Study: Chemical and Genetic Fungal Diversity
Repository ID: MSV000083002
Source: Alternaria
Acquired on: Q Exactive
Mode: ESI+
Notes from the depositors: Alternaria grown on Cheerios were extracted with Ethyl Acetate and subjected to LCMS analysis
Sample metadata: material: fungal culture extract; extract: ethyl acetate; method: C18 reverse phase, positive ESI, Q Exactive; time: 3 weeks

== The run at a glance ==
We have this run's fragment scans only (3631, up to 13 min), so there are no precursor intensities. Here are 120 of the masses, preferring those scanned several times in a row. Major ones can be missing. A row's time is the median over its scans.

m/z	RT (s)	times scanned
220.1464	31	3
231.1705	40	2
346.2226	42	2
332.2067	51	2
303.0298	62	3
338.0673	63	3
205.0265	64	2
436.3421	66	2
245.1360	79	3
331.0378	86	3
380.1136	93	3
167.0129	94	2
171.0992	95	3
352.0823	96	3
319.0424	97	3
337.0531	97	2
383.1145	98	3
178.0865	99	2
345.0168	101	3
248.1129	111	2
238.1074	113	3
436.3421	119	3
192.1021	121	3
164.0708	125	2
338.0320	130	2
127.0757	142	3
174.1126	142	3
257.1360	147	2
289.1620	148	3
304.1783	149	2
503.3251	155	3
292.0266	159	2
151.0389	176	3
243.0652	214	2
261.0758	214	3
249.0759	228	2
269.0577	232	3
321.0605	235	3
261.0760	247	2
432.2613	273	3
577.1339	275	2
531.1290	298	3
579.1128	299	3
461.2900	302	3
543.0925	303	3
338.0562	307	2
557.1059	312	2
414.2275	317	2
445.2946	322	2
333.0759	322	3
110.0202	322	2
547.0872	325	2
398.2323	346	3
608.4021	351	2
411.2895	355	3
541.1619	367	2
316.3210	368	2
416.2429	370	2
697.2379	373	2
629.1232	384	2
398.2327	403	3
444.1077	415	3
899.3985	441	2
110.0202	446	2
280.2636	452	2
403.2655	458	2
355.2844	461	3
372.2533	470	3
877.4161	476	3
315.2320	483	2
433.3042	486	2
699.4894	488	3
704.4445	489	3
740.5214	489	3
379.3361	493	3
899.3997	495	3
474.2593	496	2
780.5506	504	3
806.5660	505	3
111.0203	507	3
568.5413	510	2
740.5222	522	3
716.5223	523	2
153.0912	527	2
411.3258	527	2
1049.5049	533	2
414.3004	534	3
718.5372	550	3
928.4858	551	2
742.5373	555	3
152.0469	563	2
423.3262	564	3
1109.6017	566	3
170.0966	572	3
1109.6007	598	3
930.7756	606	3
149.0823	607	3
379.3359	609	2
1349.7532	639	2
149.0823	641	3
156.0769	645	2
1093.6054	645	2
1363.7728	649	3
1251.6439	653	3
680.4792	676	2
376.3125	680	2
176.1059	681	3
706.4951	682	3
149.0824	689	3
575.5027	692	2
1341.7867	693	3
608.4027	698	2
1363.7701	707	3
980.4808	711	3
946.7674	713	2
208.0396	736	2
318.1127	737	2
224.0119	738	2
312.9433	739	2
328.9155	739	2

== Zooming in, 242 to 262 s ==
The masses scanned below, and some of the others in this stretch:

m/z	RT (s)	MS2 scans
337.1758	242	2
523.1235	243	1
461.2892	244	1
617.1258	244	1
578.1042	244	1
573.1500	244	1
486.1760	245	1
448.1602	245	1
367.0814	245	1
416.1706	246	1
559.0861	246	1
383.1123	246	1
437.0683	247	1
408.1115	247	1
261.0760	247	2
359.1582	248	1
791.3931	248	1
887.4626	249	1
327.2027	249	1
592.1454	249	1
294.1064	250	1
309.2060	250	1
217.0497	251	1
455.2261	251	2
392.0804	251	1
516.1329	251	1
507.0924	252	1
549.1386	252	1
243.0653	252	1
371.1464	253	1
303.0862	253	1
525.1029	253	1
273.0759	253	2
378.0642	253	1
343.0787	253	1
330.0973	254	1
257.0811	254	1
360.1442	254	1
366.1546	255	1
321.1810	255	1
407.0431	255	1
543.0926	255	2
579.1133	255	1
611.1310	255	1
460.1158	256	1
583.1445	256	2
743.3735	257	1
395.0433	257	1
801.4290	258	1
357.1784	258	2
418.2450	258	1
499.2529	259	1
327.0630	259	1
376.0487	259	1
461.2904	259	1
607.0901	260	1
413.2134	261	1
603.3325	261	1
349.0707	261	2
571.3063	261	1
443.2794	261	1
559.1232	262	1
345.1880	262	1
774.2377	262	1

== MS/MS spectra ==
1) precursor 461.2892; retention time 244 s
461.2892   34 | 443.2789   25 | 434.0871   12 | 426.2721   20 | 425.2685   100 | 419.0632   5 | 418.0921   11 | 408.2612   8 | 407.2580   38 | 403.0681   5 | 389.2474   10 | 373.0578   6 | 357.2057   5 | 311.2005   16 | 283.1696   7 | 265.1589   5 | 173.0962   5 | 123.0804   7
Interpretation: Likely formula C27H40O6 ([M+H]+, ion C27H41O6+). Likely class: Steroids and steroid derivatives.
Annotated peaks:
- 461.2892 precursor
- 443.2789 C27H39O5+ (H2O lost)
- 425.2685 C27H37O4+ (2 H2O lost)
- 407.2580 C27H35O3+ (3 H2O lost)
- 389.2474 C27H33O2+
- 357.2057 C22H29O4+ (C5H12O2 lost)
- 311.2005 C21H27O2+ (C6H14O4 lost)
- 283.1696 C19H23O2+ (C8H18O4 lost)
- 173.0962 C12H13O+
- 123.0804 C8H11O+

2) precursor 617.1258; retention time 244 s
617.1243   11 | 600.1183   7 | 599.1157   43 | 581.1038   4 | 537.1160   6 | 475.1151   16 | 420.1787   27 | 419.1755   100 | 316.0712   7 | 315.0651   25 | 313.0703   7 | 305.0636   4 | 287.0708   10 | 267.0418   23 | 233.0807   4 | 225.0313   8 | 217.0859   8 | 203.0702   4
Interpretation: Tentative composition C30H26NaO13+. Another ion of the same compound would help confirm this. Much of the strong signal is not assigned to this ion.

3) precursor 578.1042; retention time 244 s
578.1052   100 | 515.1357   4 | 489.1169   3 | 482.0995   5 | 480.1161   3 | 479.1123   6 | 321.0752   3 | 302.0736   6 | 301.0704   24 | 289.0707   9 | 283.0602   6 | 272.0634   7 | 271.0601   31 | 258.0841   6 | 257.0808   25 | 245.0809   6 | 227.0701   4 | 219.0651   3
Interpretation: Likely formula C30H21NO10 ([M+Na]+, ion C30H21NNaO10+). Another ion of the same compound would help confirm this.
Annotated peaks:
- 578.1052 precursor
- 482.0995 C29H17NNaO5+ (CH4O5 lost)
- 479.1123 C29H19O7+ (CH2NNaO3 lost)
- 321.0752 C19H13O5+
- 301.0704 C16H13O6+
- 289.0707 C15H13O6+
- 283.0602 C16H11O5+
- 271.0601 C15H11O5+
- 257.0808 C15H13O4+
- 245.0809 C14H13O4+
- 227.0701 C14H11O3+
- 219.0651 C12H11O4+

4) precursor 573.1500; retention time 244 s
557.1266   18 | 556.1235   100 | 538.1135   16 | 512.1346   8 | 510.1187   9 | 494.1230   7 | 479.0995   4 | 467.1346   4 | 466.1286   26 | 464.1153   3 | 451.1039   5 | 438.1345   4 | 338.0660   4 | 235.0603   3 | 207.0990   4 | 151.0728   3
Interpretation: Appears at about the same time as scan 3, and together they fit one molecule, C30H21NO10, as [M+Na]+ there and [M+NH4]+ here. So this ion is probably C30H25N2O10+.
Annotated peaks:
- 556.1235 C30H22NO10+ (NH3 lost)
- 538.1135 C30H20NO9+ (H2O + NH3 lost)
- 512.1346 C29H22NO8+ (CH3NO2 lost)
- 510.1187 C29H20NO8+ (CH5NO2 lost)
- 494.1230 C29H20NO7+ (CH5NO3 lost)
- 466.1286 C28H20NO6+ (C2H5NO4 lost)
- 451.1039 C24H19O9+ (C6H6N2O lost)

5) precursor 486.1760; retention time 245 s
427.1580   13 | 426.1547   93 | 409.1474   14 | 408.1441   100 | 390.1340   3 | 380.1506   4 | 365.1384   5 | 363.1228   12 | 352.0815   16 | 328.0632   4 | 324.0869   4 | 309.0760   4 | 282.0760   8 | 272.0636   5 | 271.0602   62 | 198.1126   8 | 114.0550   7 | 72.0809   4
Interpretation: Precursor loses C2H4O2 to 426.1547. Fragments with one fitting formula: 114.0550 C5H8NO2+.

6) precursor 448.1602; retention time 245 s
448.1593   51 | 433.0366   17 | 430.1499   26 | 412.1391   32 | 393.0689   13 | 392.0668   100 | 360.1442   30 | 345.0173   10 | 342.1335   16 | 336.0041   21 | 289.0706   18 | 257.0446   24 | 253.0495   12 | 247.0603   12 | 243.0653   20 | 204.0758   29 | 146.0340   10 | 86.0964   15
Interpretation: Precursor loses H2O to 430.1499, 2 H2O to 412.1391. Fragments with one fitting formula: 86.0964 C5H12N+.

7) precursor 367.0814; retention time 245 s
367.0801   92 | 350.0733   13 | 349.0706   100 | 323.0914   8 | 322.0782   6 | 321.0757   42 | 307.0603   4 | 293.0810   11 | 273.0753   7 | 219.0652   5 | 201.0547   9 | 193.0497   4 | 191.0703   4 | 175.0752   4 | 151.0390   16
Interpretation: Likely formula C20H14O7 ([M+H]+, ion C20H15O7+).
Annotated peaks:
- 367.0801 precursor
- 349.0706 C20H13O6+ (H2O lost)
- 323.0914 C19H15O5+ (CO2 lost)
- 321.0757 C19H13O5+ (CH2O2 lost)
- 293.0810 C18H13O4+ (C2H2O3 lost)
- 219.0652 C12H11O4+ (C8H4O3 lost)
- 201.0547 C12H9O3+ (C8H6O4 lost)
- 193.0497 C10H9O4+ (C10H6O3 lost)
- 151.0390 C8H7O3+

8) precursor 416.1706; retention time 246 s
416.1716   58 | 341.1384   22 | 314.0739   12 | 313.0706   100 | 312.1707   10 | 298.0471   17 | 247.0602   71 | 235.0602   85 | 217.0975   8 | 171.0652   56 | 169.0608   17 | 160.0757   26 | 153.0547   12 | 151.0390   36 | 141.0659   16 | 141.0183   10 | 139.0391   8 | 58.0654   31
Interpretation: Tentative composition C22H26NO7+. This scan alone may not settle the call.
Annotated peaks:
- 416.1716 precursor
- 341.1384 C20H21O5+ (C2H5NO2 lost)
- 313.0706 C17H13O6+ (C5H13NO lost)
- 298.0471 C16H10O6+•
- 247.0602 C13H11O5+ (C9H15NO2 lost)
- 235.0602 C12H11O5+ (C10H15NO2 lost)
- 171.0652 C8H11O4+
- 160.0757 C10H10NO+
- 153.0547 C8H9O3+
- 151.0390 C8H7O3+
- 141.0183 C6H5O4+
- 139.0391 C7H7O3+
- 58.0654 C3H8N+

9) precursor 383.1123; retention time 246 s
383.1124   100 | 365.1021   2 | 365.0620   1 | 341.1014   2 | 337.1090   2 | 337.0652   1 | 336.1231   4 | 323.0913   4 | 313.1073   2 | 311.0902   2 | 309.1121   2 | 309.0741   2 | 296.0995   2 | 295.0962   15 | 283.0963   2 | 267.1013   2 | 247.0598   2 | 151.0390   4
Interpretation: Likely formula C21H18O7 ([M+H]+, ion C21H19O7+).
Annotated peaks:
- 383.1124 precursor
- 365.1021 C21H17O6+ (H2O lost)
- 341.1014 C19H17O6+ (C2H2O lost)
- 323.0913 C19H15O5+ (C2H4O2 lost)
- 313.1073 C18H17O5+ (C3H2O2 lost)
- 309.1121 C19H17O4+ (C2H2O3 lost)
- 295.0962 C18H15O4+ (C3H4O3 lost)
- 283.0963 C17H15O4+ (C4H4O3 lost)
- 267.1013 C17H15O3+ (C4H4O4 lost)
- 247.0598 C13H11O5+ (C8H8O2 lost)
- 151.0390 C8H7O3+

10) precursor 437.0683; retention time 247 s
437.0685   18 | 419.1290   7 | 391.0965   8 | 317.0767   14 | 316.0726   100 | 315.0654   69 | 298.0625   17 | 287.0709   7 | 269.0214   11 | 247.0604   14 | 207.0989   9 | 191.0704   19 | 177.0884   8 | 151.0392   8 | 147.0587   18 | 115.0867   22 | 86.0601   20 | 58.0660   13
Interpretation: Fragments with one fitting formula: 115.0867 C5H11N2O+, 86.0601 C4H8NO+.

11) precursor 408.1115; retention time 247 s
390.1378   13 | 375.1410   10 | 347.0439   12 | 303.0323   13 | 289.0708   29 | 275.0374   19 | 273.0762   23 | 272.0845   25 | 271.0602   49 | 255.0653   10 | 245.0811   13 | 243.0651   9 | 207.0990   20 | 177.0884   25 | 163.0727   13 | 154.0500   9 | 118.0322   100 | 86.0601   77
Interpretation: Tentative composition C19H22NO7S+. This scan alone may not settle the call.
Annotated peaks:
- 303.0323 C15H11O5S+ (C4H11NO2 lost)
- 289.0708 C15H13O6+ (C4H9NOS lost)
- 275.0374 C14H11O4S+ (C5H11NO3 lost)
- 273.0762 C15H13O5+ (C4H9NO2S lost)
- 271.0602 C15H11O5+ (C4H11NO2S lost)
- 255.0653 C15H11O4+ (C4H11NO3S lost)
- 245.0811 C14H13O4+ (C5H9NO3S lost)
- 243.0651 C14H11O4+ (C5H11NO3S lost)
- 154.0500 C7H8NO3+
- 118.0322 C4H8NOS+
- 86.0601 C4H8NO+

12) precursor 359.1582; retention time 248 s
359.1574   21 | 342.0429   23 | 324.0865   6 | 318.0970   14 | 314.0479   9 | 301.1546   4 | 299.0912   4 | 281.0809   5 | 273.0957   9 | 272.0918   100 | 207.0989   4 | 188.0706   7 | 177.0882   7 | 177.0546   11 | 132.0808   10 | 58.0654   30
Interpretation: Likely formula C17H24N2O5 ([M+Na]+, ion C17H24N2NaO5+). Another ion of the same compound would help confirm this.
Annotated peaks:
- 359.1574 precursor
- 272.0918 C15H14NO4+
- 188.0706 C11H10NO2+ (C6H14NNaO3 lost)
- 177.0882 C9H14NaO2+ (C8H10N2O3 lost)
- 177.0546 C10H9O3+ (C7H15N2NaO2 lost)
- 132.0808 C9H10N+
- 58.0654 C3H8N+

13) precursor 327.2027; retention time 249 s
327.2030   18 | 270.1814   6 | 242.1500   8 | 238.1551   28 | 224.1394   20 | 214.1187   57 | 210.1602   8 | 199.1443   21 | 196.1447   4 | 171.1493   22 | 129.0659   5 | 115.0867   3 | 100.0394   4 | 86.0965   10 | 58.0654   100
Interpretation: Likely formula C15H26N4O4 ([M+H]+, ion C15H27N4O4+). Likely class: Carboxylic acids and derivatives.
Annotated peaks:
- 327.2030 precursor
- 270.1814 C13H24N3O3+ (C2H3NO lost)
- 242.1500 C11H20N3O3+ (C4H7NO lost)
- 238.1551 C12H20N3O2+ (C3H7NO2 lost)
- 224.1394 C11H18N3O2+ (C4H9NO2 lost)
- 214.1187 C9H16N3O3+ (C6H11NO lost)
- 210.1602 C11H20N3O+ (C4H7NO3 lost)
- 199.1443 C10H19N2O2+ (C5H8N2O2 lost)
- 171.1493 C9H19N2O+ (C6H8N2O3 lost)
- 129.0659 C5H9N2O2+ (C10H18N2O2 lost)
- 86.0965 C5H12N+
- 58.0654 C3H8N+

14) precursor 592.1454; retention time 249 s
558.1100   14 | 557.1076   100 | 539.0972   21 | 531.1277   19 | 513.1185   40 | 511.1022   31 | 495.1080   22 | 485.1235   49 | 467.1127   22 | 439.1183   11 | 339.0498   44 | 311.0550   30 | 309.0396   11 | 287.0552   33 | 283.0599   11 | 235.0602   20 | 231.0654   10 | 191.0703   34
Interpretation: Likely formula C30H22O12 ([M+NH4]+, ion C30H26NO12+).
Annotated peaks:
- 557.1076 C30H21O11+ (H2O + NH3 lost)
- 539.0972 C30H19O10+ (2 H2O + NH3 lost)
- 531.1277 C29H23O10+ (CH3NO2 lost)
- 513.1185 C29H21O9+ (CH5NO3 lost)
- 511.1022 C29H19O9+
- 495.1080 C29H19O8+
- 485.1235 C28H21O8+ (C2H5NO4 lost)
- 467.1127 C28H19O7+ (C2H7NO5 lost)
- 439.1183 C27H19O6+ (C3H7NO6 lost)
- 339.0498 C18H11O7+
- 311.0550 C17H11O6+
- 309.0396 C17H9O6+
- 287.0552 C15H11O6+
- 283.0599 C16H11O5+
- 235.0602 C12H11O5+
- 231.0654 C13H11O4+
- 191.0703 C11H11O3+

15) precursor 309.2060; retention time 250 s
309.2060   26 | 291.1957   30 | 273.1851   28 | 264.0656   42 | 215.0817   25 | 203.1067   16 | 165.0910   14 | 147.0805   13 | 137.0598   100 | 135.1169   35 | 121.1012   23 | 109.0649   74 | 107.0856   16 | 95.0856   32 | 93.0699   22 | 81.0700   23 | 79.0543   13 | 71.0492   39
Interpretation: Composition C18H29O4+; not identified further.
Annotated peaks:
- 309.2060 precursor
- 291.1957 C18H27O3+ (H2O lost)
- 273.1851 C18H25O2+ (2 H2O lost)
- 165.0910 C10H13O2+ (C8H16O2 lost)
- 147.0805 C10H11O+ (C8H18O3 lost)
- 137.0598 C8H9O2+ (C10H20O2 lost)
- 135.1169 C10H15+ (C8H14O4 lost)
- 121.1012 C9H13+ (C9H16O4 lost)
- 109.0649 C7H9O+
- 107.0856 C8H11+
- 95.0856 C7H11+
- 93.0699 C7H9+
- 81.0700 C6H9+
- 79.0543 C6H7+
- 71.0492 C4H7O+

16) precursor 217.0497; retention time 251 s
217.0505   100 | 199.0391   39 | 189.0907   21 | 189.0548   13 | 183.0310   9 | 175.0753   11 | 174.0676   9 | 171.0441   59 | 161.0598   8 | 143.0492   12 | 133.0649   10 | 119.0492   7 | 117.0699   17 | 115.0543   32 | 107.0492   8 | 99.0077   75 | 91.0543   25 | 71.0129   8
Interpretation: Likely formula C12H8O4 ([M+H]+, ion C12H9O4+).
Annotated peaks:
- 217.0505 precursor
- 199.0391 C12H7O3+ (H2O lost)
- 189.0548 C11H9O3+ (CO lost)
- 171.0441 C11H7O2+ (CH2O2 lost)
- 161.0598 C10H9O2+ (C2O2 lost)
- 143.0492 C10H7O+ (C2H2O3 lost)
- 133.0649 C9H9O+ (C3O3 lost)
- 119.0492 C8H7O+ (C4H2O3 lost)
- 117.0699 C9H9+ (C3O4 lost)
- 115.0543 C9H7+ (C3H2O4 lost)
- 99.0077 C4H3O3+ (C8H6O lost)
- 71.0129 C3H3O2+ (C9H6O2 lost)

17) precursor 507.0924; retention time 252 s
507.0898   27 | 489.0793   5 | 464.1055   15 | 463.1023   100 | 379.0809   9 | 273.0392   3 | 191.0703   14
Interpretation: Tentative composition C26H19O11+.
Annotated peaks:
- 507.0898 precursor
- 463.1023 C25H19O9+ (CO2 lost)
- 379.0809 C21H15O7+ (C5H4O4 lost)
- 191.0703 C11H11O3+

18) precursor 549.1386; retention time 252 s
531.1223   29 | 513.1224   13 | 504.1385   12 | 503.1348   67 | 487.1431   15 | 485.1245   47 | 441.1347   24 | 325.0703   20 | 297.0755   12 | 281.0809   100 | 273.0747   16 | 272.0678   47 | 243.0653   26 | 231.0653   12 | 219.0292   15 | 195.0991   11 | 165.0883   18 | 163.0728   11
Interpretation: Likely formula C29H24O11 ([M+H]+, ion C29H25O11+).
Annotated peaks:
- 503.1348 C28H23O9+ (CH2O2 lost)
- 485.1245 C28H21O8+ (CH2O2 + H2O lost)
- 441.1347 C27H21O6+ (C2H4O5 lost)
- 325.0703 C18H13O6+
- 297.0755 C17H13O5+
- 281.0809 C17H13O4+
- 272.0678 C15H12O5+•
- 243.0653 C14H11O4+
- 231.0653 C13H11O4+
- 219.0292 C11H7O5+

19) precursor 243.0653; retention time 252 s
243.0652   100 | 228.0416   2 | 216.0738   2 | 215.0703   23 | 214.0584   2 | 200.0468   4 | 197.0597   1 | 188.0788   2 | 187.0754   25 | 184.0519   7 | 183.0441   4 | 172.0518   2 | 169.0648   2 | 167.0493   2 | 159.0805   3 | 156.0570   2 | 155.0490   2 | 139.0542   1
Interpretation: Composition C14H11O4+; not identified further.
Annotated peaks:
- 243.0652 precursor
- 215.0703 C13H11O3+ (CO lost)
- 200.0468 C12H8O3+•
- 197.0597 C13H9O2+ (CH2O2 lost)
- 187.0754 C12H11O2+ (C2O2 lost)
- 184.0519 C12H8O2+•
- 183.0441 C12H7O2+ (C2H4O2 lost)
- 169.0648 C12H9O+ (C2H2O3 lost)
- 167.0493 C12H7O+ (C2H4O3 lost)
- 159.0805 C11H11O+ (C3O3 lost)
- 155.0490 C11H7O+ (C3H4O3 lost)
- 139.0542 C11H7+ (C3H4O4 lost)

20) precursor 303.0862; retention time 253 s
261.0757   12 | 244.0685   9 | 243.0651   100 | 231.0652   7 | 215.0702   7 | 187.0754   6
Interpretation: Composition C16H15O6+; not identified further.
Annotated peaks:
- 261.0757 C14H13O5+ (C2H2O lost)
- 243.0651 C14H11O4+ (C2H4O2 lost)
- 231.0652 C13H11O4+ (C3H4O2 lost)
- 215.0702 C13H11O3+ (C3H4O3 lost)
- 187.0754 C12H11O2+ (C4H4O4 lost)

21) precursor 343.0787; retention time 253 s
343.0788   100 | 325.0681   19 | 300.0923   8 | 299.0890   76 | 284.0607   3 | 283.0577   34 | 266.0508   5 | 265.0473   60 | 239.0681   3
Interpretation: Likely formula C16H16O7 ([M+Na]+, ion C16H16NaO7+).
Annotated peaks:
- 343.0788 precursor
- 325.0681 C16H14NaO6+ (H2O lost)
- 299.0890 C15H16NaO5+ (CO2 lost)
- 283.0577 C14H12NaO5+ (C2H4O2 lost)
- 265.0473 C14H10NaO4+ (C2H6O3 lost)
- 239.0681 C13H12NaO3+ (C3H4O4 lost)

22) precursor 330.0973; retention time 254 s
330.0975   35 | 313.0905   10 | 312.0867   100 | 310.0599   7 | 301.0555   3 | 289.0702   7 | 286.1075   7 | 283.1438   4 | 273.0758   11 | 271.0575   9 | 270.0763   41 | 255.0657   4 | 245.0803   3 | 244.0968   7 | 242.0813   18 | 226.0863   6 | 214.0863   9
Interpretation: Composition C17H16NO6+; not identified further.
Annotated peaks:
- 330.0975 precursor
- 312.0867 C17H14NO5+ (H2O lost)
- 289.0702 C15H13O6+ (C2H3N lost)
- 286.1075 C16H16NO4+ (CO2 lost)
- 273.0758 C15H13O5+ (C2H3NO lost)
- 270.0763 C15H12NO4+ (C2H4O2 lost)
- 244.0968 C14H14NO3+ (C3H2O3 lost)
- 242.0813 C14H12NO3+ (C3H4O3 lost)
- 226.0863 C14H12NO2+ (C3H4O4 lost)
- 214.0863 C13H12NO2+ (C4H4O4 lost)

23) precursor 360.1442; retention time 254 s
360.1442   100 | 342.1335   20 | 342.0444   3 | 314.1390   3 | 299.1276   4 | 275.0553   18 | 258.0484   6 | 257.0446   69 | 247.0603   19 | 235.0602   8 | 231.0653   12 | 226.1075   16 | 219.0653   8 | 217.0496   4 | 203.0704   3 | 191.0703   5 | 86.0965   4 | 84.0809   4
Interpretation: Likely formula C19H21NO6 ([M+H]+, ion C19H22NO6+).
Annotated peaks:
- 360.1442 precursor
- 342.1335 C19H20NO5+ (H2O lost)
- 314.1390 C18H20NO4+ (CH2O2 lost)
- 299.1276 C18H19O4+ (CH3NO2 lost)
- 275.0553 C14H11O6+ (C5H11N lost)
- 257.0446 C14H9O5+ (C5H13NO lost)
- 247.0603 C13H11O5+ (C6H11NO lost)
- 235.0602 C12H11O5+ (C7H11NO lost)
- 231.0653 C13H11O4+ (C6H11NO2 lost)
- 226.1075 C11H16NO4+ (C8H6O2 lost)
- 219.0653 C12H11O4+ (C7H11NO2 lost)
- 217.0496 C12H9O4+ (C7H13NO2 lost)
- 203.0704 C12H11O3+ (C7H11NO3 lost)
- 191.0703 C11H11O3+ (C8H11NO3 lost)
- 86.0965 C5H12N+
- 84.0809 C5H10N+

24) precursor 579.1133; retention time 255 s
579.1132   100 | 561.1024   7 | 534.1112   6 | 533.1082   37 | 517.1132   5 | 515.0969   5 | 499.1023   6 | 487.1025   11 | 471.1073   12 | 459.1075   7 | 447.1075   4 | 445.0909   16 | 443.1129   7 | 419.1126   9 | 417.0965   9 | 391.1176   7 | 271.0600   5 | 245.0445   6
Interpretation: Composition C29H23O13+; not identified further.
Annotated peaks:
- 579.1132 precursor
- 561.1024 C29H21O12+ (H2O lost)
- 533.1082 C28H21O11+ (CH2O2 lost)
- 517.1132 C28H21O10+ (CH2O3 lost)
- 515.0969 C28H19O10+ (CH2O2 + H2O lost)
- 499.1023 C28H19O9+ (CH4O4 lost)
- 487.1025 C27H19O9+ (C2H4O4 lost)
- 471.1073 C27H19O8+ (C2H4O5 lost)
- 459.1075 C26H19O8+ (C3H4O5 lost)
- 447.1075 C25H19O8+ (C4H4O5 lost)
- 445.0909 C25H17O8+ (C4H6O5 lost)
- 443.1129 C26H19O7+ (C3H4O6 lost)
- 419.1126 C24H19O7+ (C5H4O6 lost)
- 417.0965 C24H17O7+ (C5H6O6 lost)
- 391.1176 C23H19O6+ (C6H4O7 lost)
- 271.0600 C15H11O5+
- 245.0445 C13H9O5+

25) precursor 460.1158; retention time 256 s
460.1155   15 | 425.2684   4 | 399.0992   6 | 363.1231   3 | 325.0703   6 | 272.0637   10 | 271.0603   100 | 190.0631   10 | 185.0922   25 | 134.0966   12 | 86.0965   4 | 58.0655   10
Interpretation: Fragments with one fitting formula: 134.0966 C9H12N+, 58.0655 C3H8N+.

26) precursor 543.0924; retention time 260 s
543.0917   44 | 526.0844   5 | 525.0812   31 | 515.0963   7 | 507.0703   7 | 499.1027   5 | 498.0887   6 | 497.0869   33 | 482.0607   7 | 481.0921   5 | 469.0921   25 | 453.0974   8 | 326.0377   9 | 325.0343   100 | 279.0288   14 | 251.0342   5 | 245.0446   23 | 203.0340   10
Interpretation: Composition C29H19O11+; not identified further.
Annotated peaks:
- 543.0917 precursor
- 525.0812 C29H17O10+ (H2O lost)
- 515.0963 C28H19O10+ (CO lost)
- 507.0703 C29H15O9+ (2 H2O lost)
- 499.1027 C28H19O9+ (CO2 lost)
- 497.0869 C28H17O9+ (CH2O2 lost)
- 481.0921 C28H17O8+ (CH2O3 lost)
- 469.0921 C27H17O8+ (C2H2O3 lost)
- 453.0974 C27H17O7+ (C2H2O4 lost)
- 325.0343 C17H9O7+
- 245.0446 C13H9O5+
- 203.0340 C11H7O4+

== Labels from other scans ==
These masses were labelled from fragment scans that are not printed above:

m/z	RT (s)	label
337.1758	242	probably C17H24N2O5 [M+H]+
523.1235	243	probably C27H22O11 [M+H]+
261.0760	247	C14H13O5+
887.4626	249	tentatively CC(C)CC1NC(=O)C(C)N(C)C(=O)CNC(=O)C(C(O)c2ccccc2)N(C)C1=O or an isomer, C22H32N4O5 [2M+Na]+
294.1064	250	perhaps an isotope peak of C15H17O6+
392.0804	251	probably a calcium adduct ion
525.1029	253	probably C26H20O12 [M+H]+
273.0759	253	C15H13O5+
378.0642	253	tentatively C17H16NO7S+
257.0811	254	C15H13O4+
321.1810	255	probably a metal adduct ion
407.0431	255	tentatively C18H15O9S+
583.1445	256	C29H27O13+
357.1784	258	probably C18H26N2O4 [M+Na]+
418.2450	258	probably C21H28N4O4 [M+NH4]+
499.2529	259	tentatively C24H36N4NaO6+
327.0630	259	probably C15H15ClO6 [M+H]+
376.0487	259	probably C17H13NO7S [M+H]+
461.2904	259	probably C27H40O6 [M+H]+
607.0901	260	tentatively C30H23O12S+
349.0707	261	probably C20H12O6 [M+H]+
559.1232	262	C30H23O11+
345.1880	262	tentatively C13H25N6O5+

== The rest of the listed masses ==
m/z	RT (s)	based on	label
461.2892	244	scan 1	probably C27H40O6 [M+H]+
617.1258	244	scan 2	tentatively C30H26NaO13+ (the spectrum may be mixed)
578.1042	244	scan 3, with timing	probably [M+Na]+ of the molecule that gives 573.1500 (C30H21NO10)
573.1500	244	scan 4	probably C30H21NO10 [M+NH4]+
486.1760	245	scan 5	unlabelled
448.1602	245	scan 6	unlabelled
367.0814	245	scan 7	probably C20H14O7 [M+H]+
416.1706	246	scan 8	tentatively C22H26NO7+
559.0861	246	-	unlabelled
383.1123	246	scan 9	probably C21H18O7 [M+H]+
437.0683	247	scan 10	unlabelled
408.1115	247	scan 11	tentatively C19H22NO7S+
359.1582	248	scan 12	probably C17H24N2O5 [M+Na]+
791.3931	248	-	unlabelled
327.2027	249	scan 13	probably C15H26N4O4 [M+H]+
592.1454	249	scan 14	probably C30H22O12 [M+NH4]+
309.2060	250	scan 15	C18H29O4+
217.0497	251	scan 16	probably C12H8O4 [M+H]+
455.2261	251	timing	probably [M+Na]+ of the molecule that gives 887.4626 (C22H32N4O5)
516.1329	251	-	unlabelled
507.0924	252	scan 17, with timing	probably [M+H-H2O]+ of the molecule that gives 525.1029 (C26H20O12)
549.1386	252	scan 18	probably C29H24O11 [M+H]+
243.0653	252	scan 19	C14H11O4+
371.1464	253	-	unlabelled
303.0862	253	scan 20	C16H15O6+
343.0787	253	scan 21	probably C16H16O7 [M+Na]+
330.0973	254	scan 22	C17H16NO6+
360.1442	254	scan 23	probably C19H21NO6 [M+H]+
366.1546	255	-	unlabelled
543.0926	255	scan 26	C29H19O11+
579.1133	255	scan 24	C29H23O13+
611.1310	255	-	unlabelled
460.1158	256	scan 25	unlabelled
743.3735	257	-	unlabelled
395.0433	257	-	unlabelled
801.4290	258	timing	probably [2M+H]+ of the molecule that gives 418.2450 (C21H28N4O4)
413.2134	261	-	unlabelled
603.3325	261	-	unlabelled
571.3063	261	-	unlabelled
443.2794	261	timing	probably [M+H-H2O]+ of the molecule that gives 461.2904 (C27H40O6)
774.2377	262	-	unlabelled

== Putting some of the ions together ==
- At 244 s, 2 masses probably come from one molecule, C30H21NO10: 573.1500 [M+NH4]+ and 578.1042 [M+Na]+.
- At 249 s, 2 masses probably come from one molecule, tentatively CC(C)CC1NC(=O)C(C)N(C)C(=O)CNC(=O)C(C(O)c2ccccc2)N(C)C1=O or an isomer (C22H32N4O5): 887.4626 [2M+Na]+ and 455.2261 [M+Na]+.
- At 253 s, 2 masses probably come from one molecule, C26H20O12: 525.1029 [M+H]+ and 507.0924 [M+H-H2O]+.
- At 258 s, 2 masses probably come from one molecule, C21H28N4O4: 418.2450 [M+NH4]+ and 801.4290 [2M+H]+.
- At 259 s, 2 masses probably come from one molecule, C27H40O6: 461.2904 [M+H]+ and 443.2794 [M+H-H2O]+.